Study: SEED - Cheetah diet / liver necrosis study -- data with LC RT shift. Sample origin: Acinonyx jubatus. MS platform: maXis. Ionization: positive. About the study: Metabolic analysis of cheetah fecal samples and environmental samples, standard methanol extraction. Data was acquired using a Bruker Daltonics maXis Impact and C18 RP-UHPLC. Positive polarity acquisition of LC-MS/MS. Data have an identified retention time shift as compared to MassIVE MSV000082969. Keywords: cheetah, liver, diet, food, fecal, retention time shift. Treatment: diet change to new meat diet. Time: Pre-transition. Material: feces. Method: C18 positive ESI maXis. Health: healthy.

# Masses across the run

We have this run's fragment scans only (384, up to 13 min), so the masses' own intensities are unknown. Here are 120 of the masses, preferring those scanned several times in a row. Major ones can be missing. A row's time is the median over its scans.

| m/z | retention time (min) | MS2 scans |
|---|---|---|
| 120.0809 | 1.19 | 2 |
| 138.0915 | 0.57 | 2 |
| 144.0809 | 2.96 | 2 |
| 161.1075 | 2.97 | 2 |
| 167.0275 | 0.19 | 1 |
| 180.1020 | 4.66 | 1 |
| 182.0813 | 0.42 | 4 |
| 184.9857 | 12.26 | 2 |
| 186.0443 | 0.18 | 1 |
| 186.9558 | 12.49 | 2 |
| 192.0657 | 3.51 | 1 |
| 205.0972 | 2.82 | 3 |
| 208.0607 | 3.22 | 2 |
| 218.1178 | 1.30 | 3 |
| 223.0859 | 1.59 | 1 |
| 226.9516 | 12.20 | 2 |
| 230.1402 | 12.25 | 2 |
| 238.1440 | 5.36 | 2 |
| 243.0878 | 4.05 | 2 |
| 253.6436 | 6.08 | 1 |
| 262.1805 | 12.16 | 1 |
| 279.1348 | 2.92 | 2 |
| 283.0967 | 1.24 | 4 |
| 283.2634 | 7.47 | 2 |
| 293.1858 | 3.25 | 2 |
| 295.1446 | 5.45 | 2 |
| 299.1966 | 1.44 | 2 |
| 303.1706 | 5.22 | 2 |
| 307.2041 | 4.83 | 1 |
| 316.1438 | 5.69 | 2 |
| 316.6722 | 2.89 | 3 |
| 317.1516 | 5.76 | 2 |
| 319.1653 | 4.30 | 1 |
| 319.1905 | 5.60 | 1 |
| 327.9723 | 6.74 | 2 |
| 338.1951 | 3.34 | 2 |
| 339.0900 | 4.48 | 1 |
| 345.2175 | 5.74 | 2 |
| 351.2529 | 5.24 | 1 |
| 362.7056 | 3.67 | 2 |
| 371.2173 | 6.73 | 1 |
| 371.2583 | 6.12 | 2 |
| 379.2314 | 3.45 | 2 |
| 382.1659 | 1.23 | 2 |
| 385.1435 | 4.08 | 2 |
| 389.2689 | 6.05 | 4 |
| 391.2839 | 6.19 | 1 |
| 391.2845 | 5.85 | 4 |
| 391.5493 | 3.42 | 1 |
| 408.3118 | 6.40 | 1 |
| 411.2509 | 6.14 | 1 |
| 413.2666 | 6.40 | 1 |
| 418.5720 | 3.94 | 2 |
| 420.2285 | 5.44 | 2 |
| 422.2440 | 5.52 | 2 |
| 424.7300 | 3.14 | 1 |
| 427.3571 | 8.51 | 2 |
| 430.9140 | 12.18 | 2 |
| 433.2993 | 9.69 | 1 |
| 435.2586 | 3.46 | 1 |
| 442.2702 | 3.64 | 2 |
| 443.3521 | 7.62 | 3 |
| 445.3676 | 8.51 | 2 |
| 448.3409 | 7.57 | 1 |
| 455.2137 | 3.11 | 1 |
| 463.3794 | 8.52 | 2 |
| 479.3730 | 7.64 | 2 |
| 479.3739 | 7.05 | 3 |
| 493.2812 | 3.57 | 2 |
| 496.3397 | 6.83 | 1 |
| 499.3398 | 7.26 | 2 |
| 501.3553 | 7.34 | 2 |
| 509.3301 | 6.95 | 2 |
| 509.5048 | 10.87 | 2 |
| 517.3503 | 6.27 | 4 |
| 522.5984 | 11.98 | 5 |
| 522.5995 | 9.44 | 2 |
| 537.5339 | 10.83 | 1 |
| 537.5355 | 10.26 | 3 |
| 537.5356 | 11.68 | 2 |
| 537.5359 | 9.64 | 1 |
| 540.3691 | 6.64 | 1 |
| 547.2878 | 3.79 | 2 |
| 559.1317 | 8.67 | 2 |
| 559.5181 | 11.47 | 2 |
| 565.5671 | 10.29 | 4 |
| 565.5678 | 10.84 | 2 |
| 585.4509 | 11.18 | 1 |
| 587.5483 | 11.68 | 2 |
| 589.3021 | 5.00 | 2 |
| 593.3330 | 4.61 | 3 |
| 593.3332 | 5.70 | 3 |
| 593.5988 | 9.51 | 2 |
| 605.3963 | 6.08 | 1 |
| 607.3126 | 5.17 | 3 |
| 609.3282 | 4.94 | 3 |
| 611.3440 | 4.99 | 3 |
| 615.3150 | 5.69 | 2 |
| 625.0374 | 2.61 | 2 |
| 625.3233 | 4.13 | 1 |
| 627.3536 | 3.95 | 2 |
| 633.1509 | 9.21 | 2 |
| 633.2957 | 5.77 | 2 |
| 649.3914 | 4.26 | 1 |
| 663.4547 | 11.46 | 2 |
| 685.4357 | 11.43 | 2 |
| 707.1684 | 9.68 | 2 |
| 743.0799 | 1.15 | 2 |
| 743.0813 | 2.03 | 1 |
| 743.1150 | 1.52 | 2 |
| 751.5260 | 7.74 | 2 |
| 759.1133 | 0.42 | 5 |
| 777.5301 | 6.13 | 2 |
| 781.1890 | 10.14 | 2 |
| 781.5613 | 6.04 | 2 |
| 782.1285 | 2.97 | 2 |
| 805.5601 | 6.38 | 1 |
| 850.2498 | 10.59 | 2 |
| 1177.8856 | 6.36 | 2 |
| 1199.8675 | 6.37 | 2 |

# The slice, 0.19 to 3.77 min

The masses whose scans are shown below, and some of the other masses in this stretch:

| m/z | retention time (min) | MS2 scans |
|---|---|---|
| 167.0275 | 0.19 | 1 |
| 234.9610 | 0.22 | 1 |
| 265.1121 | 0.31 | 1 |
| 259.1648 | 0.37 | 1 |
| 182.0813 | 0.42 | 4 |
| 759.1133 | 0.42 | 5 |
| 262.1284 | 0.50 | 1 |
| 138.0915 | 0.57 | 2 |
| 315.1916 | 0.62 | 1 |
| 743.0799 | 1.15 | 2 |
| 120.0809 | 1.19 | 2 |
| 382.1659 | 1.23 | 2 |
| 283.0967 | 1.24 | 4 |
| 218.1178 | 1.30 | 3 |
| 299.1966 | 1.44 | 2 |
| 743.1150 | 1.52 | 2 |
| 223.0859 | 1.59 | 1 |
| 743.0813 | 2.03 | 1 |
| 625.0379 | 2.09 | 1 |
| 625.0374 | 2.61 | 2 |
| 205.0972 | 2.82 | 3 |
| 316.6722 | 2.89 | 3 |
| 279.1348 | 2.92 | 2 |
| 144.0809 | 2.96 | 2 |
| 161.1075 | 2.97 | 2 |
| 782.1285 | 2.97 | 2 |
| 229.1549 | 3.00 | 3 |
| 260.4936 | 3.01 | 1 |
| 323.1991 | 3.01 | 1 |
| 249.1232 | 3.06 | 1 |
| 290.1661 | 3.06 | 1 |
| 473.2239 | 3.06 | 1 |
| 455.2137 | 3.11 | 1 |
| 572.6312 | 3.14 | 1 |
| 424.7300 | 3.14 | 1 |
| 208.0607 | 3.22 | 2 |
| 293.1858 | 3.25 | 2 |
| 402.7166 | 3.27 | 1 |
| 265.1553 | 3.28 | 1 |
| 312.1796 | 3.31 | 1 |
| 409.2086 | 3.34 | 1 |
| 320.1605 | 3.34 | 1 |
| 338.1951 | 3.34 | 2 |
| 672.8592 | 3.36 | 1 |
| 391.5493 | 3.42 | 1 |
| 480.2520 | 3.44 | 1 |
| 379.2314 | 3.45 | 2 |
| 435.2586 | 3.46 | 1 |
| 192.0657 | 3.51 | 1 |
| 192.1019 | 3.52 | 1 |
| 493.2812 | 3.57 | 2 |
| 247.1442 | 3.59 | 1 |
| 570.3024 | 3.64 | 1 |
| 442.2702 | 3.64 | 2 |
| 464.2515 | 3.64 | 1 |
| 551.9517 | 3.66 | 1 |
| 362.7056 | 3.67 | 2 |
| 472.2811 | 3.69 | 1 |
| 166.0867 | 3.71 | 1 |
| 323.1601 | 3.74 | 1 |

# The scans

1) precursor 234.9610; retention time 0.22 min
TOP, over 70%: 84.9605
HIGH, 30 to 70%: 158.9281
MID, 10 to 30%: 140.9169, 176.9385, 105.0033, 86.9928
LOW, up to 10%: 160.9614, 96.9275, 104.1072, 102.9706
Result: Reads as inorganic or metal-containing ion. (p = 0.80)

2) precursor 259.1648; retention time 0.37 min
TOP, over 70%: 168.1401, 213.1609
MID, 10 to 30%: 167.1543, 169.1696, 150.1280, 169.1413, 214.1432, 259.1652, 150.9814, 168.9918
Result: Best ion formula, uncertain: C12H23N2O4+. A better scan would help confirm this.

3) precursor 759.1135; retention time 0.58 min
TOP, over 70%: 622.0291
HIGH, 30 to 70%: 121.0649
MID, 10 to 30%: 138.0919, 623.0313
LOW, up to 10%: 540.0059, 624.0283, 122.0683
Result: By mass alone: 138.0919 C8H12NO+, 121.0649 C8H9O+.

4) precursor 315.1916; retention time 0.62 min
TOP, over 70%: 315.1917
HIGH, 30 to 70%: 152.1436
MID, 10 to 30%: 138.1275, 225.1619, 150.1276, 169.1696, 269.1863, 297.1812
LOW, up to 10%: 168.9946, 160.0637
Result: Likely formula C15H26N2O5 ([M+H]+, ion C15H27N2O5+). (p = 0.95).
Peaks: 138.1275: C9H16N+ (loss of C6H11NO5) | 150.1276: C10H16N+ (loss of C5H11NO5) | 152.1436: C10H18N+ (loss of C5H9NO5) | 160.0637: C9H8N2O+• | 169.1696: C10H21N2+ (loss of C5H6O5) | 269.1863: C14H25N2O3+ (loss of CH2O2) | 297.1812: C15H25N2O4+ (loss of H2O) | 315.1917: precursor

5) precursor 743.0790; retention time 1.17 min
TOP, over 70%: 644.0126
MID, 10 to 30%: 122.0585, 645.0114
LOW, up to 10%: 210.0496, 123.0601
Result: Formula only (level 4): C28H16F2N8O15, [M+H]+.

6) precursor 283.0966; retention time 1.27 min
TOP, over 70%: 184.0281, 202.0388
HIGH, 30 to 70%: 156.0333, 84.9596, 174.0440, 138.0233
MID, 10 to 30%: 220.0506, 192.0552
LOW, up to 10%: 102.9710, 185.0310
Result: Likely calcium adduct ion: CaC11H19N2O4+. (p = 0.78)

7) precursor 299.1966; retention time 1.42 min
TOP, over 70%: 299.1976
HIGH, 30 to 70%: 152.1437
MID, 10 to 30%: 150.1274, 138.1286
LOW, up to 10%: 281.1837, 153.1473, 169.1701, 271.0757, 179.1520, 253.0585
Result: By mass alone: 169.1701 C10H21N2+, 152.1437 C10H18N+.

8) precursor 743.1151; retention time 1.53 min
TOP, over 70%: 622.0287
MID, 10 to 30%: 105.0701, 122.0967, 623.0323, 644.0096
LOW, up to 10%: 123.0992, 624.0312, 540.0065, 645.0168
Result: By mass alone: 122.0967 C8H12N+, 105.0701 C8H9+.

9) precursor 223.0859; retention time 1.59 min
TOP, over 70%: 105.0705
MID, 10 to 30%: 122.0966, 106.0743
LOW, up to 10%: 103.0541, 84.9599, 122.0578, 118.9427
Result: Best ion formula, uncertain: C14H11N2O+.

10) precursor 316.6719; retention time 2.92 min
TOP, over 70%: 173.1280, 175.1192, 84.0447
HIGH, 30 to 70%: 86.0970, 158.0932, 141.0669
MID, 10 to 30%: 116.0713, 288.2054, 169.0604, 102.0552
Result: By mass alone: 116.0713 C5H10NO2+, 102.0552 C4H8NO2+, 86.0970 C5H12N+, 84.0447 C4H6NO+. Possible markers: 86.0970 (leucine or isoleucine immonium), 84.0447 (glutamate or glutamine fragment).

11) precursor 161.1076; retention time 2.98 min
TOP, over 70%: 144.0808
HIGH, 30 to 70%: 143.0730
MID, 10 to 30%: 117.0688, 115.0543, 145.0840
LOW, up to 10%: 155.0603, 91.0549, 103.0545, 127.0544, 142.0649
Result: Likely Tryptamine, NCCc1c[nH]c2ccccc12 (C10H12N2, [M+H]+). (p = 0.83).
Possible structures for C10H12N2 [M+H]+ (probability): Tryptamine, NCCc1c[nH]c2ccccc12 0.83 | none of these 0.17
Peaks: 91.0549: C7H7+ (loss of C3H6N2) | 103.0545: C8H7+ (loss of C2H6N2) | 115.0543: C9H7+ (loss of CH6N2) | 143.0730: C10H9N+• | 144.0808: C10H10N+ (loss of NH3)

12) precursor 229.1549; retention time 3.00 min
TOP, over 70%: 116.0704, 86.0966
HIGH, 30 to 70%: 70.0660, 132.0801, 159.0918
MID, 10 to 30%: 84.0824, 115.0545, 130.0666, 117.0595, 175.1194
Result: Likely formula C11H20N2O3 ([M+H]+, ion C11H21N2O3+). (p = 0.93).
Possible structures for C11H20N2O3 [M+H]+ (probability): Leucylproline, CC(C)CC(N)C(=O)N1CCCC1C(=O)O 0.16 | H-Ile-Pro-OH, CCC(C)C(N)C(=O)N1CCCC1C(=O)O 0.12 | none of these 0.72
Peaks: 70.0660: C4H8N+ (loss of C7H13NO3) | 86.0966: C5H12N+ (loss of C6H9NO3) | 115.0545: C9H7+ | 116.0704: C5H10NO2+ (loss of C6H11NO) | 132.0801: C9H10N+ | 159.0918: C10H11N2+

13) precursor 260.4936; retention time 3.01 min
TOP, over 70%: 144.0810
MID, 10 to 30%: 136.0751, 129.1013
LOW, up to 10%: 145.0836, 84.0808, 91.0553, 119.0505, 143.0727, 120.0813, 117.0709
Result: No annotation.

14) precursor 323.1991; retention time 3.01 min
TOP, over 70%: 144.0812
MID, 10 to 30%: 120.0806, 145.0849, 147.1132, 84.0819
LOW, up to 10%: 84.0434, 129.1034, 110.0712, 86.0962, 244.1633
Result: By mass alone: 147.1132 C6H15N2O2+, 144.0812 C10H10N+, 120.0806 C8H10N+, 110.0712 C5H8N3+, 86.0962 C5H12N+. Possible markers: 120.0806 (phenylalanine immonium).

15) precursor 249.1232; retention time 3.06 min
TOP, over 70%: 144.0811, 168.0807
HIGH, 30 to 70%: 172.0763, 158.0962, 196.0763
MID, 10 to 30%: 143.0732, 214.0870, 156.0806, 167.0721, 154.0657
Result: Likely formula C13H16N2O3 ([M+H]+, ion C13H17N2O3+). (p = 0.82).
Possible structures for C13H16N2O3 [M+H]+ (probability): 2-amino-3-[2-(2-hydroxyethyl)-1H-indol-3-yl]propanoic acid, NC(Cc1c(CCO)[nH]c2ccccc12)C(=O)O 0.26 | NC(CC12COCC1Nc1ccccc12)C(=O)O 0.06 | NC(CC12CCOC1Nc1ccccc12)C(=O)O 0.04 | NC(CC12OCCC1Nc1ccccc12)C(=O)O 0.04 | none of these 0.60
Peaks: 143.0732: C10H9N+• | 144.0811: C10H10N+ (loss of C3H7NO3) | 154.0657: C11H8N+ | 156.0806: C11H10N+ (loss of C2H7NO3) | 158.0962: C11H12N+ (loss of C2H5NO3) | 168.0807: C12H10N+ | 172.0763: C11H10NO+ (loss of C2H7NO2) | 196.0763: C13H10NO+ (loss of 2 H2O + NH3) | 214.0870: C13H12NO2+ (loss of H2O + NH3)

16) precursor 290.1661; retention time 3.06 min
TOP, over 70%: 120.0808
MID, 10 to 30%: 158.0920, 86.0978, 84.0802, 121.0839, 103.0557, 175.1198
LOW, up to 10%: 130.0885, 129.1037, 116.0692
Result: By mass alone: 120.0808 C8H10N+. Possible markers: 120.0808 (phenylalanine immonium).

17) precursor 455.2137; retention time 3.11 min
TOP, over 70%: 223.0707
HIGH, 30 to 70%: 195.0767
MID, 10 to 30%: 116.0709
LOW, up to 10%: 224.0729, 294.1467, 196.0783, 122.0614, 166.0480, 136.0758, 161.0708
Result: Best ion formula, uncertain: C20H31N4O8+. This ion alone may not settle the call. (p = 0.67).
Peaks: 116.0709: C5H10NO2+ | 195.0767: C9H11N2O3+ | 223.0707: C10H11N2O4+

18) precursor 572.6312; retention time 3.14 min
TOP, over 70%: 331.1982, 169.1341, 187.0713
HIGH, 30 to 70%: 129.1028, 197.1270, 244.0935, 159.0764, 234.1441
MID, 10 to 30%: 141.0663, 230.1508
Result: By mass alone: 169.1341 C9H17N2O+, 159.0764 C6H11N2O3+, 141.0663 C6H9N2O2+, 129.1028 C6H13N2O+.

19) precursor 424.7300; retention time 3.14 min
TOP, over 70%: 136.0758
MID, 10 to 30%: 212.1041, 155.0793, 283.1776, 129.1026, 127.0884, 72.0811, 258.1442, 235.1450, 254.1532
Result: By mass alone: 136.0758 C8H10NO+, 129.1026 C6H13N2O+, 72.0811 C4H10N+. Possible markers: 136.0758 (tyrosine immonium).

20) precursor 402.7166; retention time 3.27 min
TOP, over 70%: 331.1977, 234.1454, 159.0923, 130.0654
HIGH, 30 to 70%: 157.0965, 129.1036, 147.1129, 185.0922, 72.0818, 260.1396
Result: By mass alone: 159.0923 C10H11N2+, 147.1129 C6H15N2O2+, 130.0654 C9H8N+. Possible markers: 159.0923 (tryptophan immonium), 130.0654 (indole methylene).

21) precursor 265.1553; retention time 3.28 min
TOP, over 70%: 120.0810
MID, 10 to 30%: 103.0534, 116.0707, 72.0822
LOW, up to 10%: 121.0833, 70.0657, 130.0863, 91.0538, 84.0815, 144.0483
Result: [M+H]+ of C14H20N2O3; probably Phenylalanylvaline, CC(C)C(NC(=O)C(N)Cc1ccccc1)C(=O)O or a near isomer. (p = 0.76). Class: Carboxylic acids and derivatives.
Peaks: 70.0657: C4H8N+ (loss of C10H13NO3) | 116.0707: C5H10NO2+ (loss of C9H11NO) | 120.0810: C8H10N+ (loss of C6H11NO3)

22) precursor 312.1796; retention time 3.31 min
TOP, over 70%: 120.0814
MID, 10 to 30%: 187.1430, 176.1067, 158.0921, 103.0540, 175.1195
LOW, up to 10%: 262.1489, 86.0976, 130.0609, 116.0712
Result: By mass alone: 120.0814 C8H10N+, 116.0712 C5H10NO2+, 103.0540 C8H7+. Possible markers: 120.0814 (phenylalanine immonium).

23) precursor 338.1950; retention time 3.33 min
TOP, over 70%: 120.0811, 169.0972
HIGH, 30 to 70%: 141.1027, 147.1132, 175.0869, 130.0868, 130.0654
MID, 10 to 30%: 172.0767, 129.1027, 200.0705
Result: By mass alone: 147.1132 C6H15N2O2+, 141.1027 C7H13N2O+, 130.0868 C6H12NO2+, 130.0654 C9H8N+, 129.1027 C6H13N2O+, 120.0811 C8H10N+. Possible markers: 130.0654 (indole methylene), 120.0811 (phenylalanine immonium).

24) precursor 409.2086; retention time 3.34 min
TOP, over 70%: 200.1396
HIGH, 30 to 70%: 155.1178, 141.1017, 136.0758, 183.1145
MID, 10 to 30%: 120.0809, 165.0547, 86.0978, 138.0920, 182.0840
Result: [M+H]+ of C19H28N4O6; a weak lead is Asn-Leu-Tyr, CC(C)CC(NC(=O)C(N)CC(N)=O)C(=O)NC(Cc1ccc(O)cc1)C(=O)O or something close to it. (p = 0.52). Class: Polypeptides.
Possible structures for C19H28N4O6 [M+H]+ (probability): Asn-Leu-Tyr, CC(C)CC(NC(=O)C(N)CC(N)=O)C(=O)NC(Cc1ccc(O)cc1)C(=O)O 0.42 | Asn-Ile-Tyr, CCC(C)C(NC(=O)C(N)CC(N)=O)C(=O)NC(Cc1ccc(O)cc1)C(=O)O 0.10 | none of these 0.48
Peaks: 120.0809: C8H10N+ | 136.0758: C8H10NO+ | 138.0920: C8H12NO+ | 141.1017: C7H13N2O+ | 155.1178: C8H15N2O+ | 165.0547: C9H9O3+ | 182.0840: C12H10N2+• | 200.1396: C9H18N3O2+

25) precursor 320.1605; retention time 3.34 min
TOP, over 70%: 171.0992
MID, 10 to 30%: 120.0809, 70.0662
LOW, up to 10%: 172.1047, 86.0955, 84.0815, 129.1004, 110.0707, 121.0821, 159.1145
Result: Composition C16H22N3O4+; not identified further. A better scan would help confirm this.

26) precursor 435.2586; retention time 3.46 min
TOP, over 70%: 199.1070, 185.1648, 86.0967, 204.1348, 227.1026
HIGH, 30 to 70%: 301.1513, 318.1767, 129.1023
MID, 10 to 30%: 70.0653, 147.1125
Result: Likely formula C20H36N4O5 ([M+Na]+, ion C20H36N4NaO5+). This ion alone may not settle the call. (p = 0.90).
Peaks: 70.0653: C4H8N+ | 86.0967: C5H12N+ | 129.1023: C6H13N2O+ | 147.1125: C6H15N2O2+ | 185.1648: C10H21N2O+ | 204.1348: C8H18N3O3+ | 227.1026: C10H15N2O4+ | 301.1513: C12H21N4O5+ (loss of C8H15Na)

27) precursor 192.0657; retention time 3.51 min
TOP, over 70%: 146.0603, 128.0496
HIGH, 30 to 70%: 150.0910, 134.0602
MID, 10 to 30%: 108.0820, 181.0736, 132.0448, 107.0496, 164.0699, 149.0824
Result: Likely formula C10H9NO3 ([M+H]+, ion C10H10NO3+). (p = 0.79).
Peaks: 107.0496: C7H7O+ (loss of C3H3NO2) | 128.0496: C9H6N+ (loss of CH2O2 + H2O) | 132.0448: C8H6NO+ (loss of C2H4O2) | 134.0602: C8H8NO+ (loss of C2H2O2) | 146.0603: C9H8NO+ (loss of CH2O2)

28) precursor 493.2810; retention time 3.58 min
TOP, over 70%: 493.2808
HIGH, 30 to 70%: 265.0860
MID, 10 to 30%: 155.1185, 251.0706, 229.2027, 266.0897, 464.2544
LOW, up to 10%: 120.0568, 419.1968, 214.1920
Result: [M+H]+ of C28H36N4O4; a weak lead is O=C1C2c3cc(ccc3OC2c2ccc(O)cc2)C2CC(O)=NCCCN1CCCCNCCCN2 or something close to it. (p = 0.51).
Possible structures for C28H36N4O4 [M+H]+ (probability): O=C1C2c3cc(ccc3OC2c2ccc(O)cc2)C2CC(O)=NCCCN1CCCCNCCCN2 0.35 | O=C1CC2NCCCNCCCCN(CCCN1)C(=O)C=Cc1ccc(O)c(c1)Oc1ccc2cc1 0.12 | O=C1CC2NCCCNCCCCN(CCCN1)C(=O)C1c3c(cccc32)OC1c1ccc(O)cc1 0.11 | O=C1CC2NCCCCNCCCN(CCCN1)C(=O)C1c3cc2ccc3OC1c1ccc(O)cc1 0.06 | none of these 0.36
Peaks: 155.1185: C8H15N2O+ | 214.1920: C11H24N3O+ | 229.2027: C11H25N4O+ | 251.0706: C16H11O3+ | 265.0860: C17H13O3+ | 419.1968: C25H27N2O4+ (loss of C3H10N2) | 464.2544: C27H34N3O4+ (loss of CH3N) | 493.2808: precursor

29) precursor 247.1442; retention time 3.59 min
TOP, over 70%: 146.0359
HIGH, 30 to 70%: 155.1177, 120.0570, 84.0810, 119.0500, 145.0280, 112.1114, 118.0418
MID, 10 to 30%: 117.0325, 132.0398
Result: By mass alone: 155.1177 C8H15N2O+, 84.0810 C5H10N+. Possible markers: 84.0810 (lysine or pipecolate immonium).

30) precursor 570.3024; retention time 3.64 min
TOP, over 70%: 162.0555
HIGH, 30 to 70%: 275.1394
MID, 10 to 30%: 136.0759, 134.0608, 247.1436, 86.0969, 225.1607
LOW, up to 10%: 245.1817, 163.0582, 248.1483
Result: By mass alone: 136.0759 C8H10NO+, 86.0969 C5H12N+. Possible markers: 136.0759 (tyrosine immonium).

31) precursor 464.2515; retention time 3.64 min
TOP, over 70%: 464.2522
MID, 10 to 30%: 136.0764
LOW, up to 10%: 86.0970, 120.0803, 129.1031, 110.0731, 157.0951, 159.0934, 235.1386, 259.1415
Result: Likely formula C22H33N5O6 ([M+H]+, ion C22H34N5O6+). A better scan would help confirm this. (p = 0.87).
Possible structures for C22H33N5O6 [M+H]+ (probability): CC(C)CC(N)C(=O)NC(CCC(N)=O)C(=O)NCC(=O)NC(Cc1ccccc1)C(=O)O (in silico) 0.11 | CCC(C)C(N)C(=O)NC(CCC(N)=O)C(=O)NCC(=O)NC(Cc1ccccc1)C(=O)O (in silico) 0.03 | none of these 0.86
Peaks: 86.0970: C5H12N+ | 120.0803: C8H10N+ | 129.1031: C6H13N2O+ | 136.0764: C8H10NO+ | 464.2522: precursor

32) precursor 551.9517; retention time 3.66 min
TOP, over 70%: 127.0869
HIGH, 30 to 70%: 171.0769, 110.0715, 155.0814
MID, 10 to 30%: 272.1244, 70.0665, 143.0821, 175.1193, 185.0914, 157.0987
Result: By mass alone: 171.0769 C7H11N2O3+, 155.0814 C7H11N2O2+, 143.0821 C6H11N2O2+, 127.0869 C6H11N2O+, 110.0715 C5H8N3+. Possible markers: 110.0715 (histidine immonium).

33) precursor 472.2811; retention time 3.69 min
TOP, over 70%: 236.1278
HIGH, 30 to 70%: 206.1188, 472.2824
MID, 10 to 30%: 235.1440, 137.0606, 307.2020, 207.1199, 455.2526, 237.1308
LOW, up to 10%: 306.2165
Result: Best ion formula, uncertain: C26H38N3O5+. (p = 0.64).
Possible structures for C26H37N3O5 [M+H]+ (probability): COc1cc(CCC(=O)NCCCN(CCCCN)C(=O)CCc2ccc(O)cc2)ccc1O (in silico) 0.07 | COc1cc(CCC(=O)NCCCCNCCCNC(=O)CCc2ccc(O)cc2)ccc1O (in silico) 0.03 | none of these 0.90
Peaks: 137.0606: C8H9O2+ | 206.1188: C12H16NO2+ | 235.1440: C13H19N2O2+ | 236.1278: C13H18NO3+ | 307.2020: C17H27N2O3+ (loss of C9H11NO2) | 472.2824: precursor

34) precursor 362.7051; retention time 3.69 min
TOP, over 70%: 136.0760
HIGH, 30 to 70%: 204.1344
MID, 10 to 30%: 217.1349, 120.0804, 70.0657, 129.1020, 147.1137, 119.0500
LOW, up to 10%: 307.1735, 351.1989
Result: By mass alone: 136.0760 C8H10NO+, 129.1020 C6H13N2O+, 70.0657 C4H8N+. Possible markers: 136.0760 (tyrosine immonium), 70.0657 (proline immonium).

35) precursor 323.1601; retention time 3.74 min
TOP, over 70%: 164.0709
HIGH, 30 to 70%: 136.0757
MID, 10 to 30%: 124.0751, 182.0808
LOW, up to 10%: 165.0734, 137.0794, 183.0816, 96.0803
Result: Best ion formula, uncertain: C16H23N2O5+. (p = 0.51).
Peaks: 124.0751: C7H10NO+ (loss of C9H13NO4) | 136.0757: C8H10NO+ (loss of C8H13NO4) | 164.0709: C9H10NO2+ (loss of C7H13NO3) | 182.0808: C9H12NO3+ (loss of C7H11NO2)

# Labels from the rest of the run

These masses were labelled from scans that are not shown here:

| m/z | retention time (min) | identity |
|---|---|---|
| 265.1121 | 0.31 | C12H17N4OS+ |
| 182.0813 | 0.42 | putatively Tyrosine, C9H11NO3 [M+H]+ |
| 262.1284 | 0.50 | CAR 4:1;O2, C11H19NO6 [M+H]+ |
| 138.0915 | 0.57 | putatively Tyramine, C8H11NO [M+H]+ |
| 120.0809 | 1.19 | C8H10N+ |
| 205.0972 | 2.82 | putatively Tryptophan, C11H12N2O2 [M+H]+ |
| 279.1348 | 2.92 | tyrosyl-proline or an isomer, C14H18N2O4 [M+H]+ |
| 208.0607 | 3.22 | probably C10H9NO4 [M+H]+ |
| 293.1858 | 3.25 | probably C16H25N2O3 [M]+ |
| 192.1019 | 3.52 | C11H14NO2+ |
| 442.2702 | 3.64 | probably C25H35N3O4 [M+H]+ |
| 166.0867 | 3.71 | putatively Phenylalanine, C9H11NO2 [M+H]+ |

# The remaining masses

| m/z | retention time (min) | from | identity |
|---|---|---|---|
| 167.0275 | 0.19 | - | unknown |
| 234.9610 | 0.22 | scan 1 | probably an inorganic or metal-containing ion |
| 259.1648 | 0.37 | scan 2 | tentatively C12H23N2O4+ |
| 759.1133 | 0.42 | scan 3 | unknown |
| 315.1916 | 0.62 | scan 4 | probably C15H26N2O5 [M+H]+ |
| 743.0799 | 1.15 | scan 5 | probably C28H16F2N8O15 [M+H]+ |
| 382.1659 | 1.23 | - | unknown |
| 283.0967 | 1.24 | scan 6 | probably a calcium adduct ion |
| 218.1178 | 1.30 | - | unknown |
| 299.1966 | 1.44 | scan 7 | unknown |
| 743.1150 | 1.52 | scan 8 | unknown |
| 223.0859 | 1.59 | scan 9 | tentatively C14H11N2O+ |
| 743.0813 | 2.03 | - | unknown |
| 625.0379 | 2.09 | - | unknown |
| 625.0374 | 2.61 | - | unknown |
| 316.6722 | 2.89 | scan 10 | unknown |
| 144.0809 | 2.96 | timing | probably [M+H-NH3]+ of the molecule that gives 161.1075 (likely Tryptamine) |
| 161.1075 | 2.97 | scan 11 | likely Tryptamine, C10H12N2 [M+H]+ |
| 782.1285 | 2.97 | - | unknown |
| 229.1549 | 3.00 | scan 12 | probably C11H20N2O3 [M+H]+ |
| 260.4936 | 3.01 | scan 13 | unknown |
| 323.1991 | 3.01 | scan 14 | unknown |
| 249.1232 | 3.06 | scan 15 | probably C13H16N2O3 [M+H]+ |
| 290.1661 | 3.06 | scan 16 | unknown |
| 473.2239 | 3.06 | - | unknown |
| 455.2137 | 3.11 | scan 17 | tentatively C20H31N4O8+ |
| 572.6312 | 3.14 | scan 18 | unknown |
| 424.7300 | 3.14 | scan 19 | unknown |
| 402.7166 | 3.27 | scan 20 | unknown |
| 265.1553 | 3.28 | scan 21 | likely Phenylalanylvaline or an isomer, C14H20N2O3 [M+H]+ |
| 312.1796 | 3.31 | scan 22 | unknown |
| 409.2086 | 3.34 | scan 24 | tentatively Asn-Leu-Tyr or an isomer, C19H28N4O6 [M+H]+ |
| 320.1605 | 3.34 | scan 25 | probably C16H22N3O4+ |
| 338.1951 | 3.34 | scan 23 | unknown |
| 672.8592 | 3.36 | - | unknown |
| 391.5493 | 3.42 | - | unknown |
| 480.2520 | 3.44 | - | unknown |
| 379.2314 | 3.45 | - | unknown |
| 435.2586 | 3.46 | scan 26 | probably C20H36N4O5 [M+Na]+ |
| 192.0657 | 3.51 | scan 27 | probably C10H9NO3 [M+H]+ |
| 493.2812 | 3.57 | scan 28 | tentatively O=C1C2c3cc(ccc3OC2c2ccc(O)cc2)C2CC(O)=NCCCN1CCCCNCCCN2 or an isomer, C28H36N4O4 [M+H]+ |
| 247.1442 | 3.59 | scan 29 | unknown |
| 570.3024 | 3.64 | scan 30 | unknown |
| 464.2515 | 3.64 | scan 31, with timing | probably C22H33N5O6 [M+H]+, though it may just be [M+Na]+ of the molecule that gives 442.2702 (C25H35N3O4) |
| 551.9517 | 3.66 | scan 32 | unknown |
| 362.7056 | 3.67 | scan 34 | unknown |
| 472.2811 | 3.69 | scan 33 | tentatively C26H38N3O5+ |
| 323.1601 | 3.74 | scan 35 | tentatively C16H23N2O5+ |

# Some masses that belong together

- At 2.97 min, 2 masses probably come from one molecule, likely Tryptamine (C10H12N2): 161.1075 [M+H]+ and 144.0809 [M+H-NH3]+.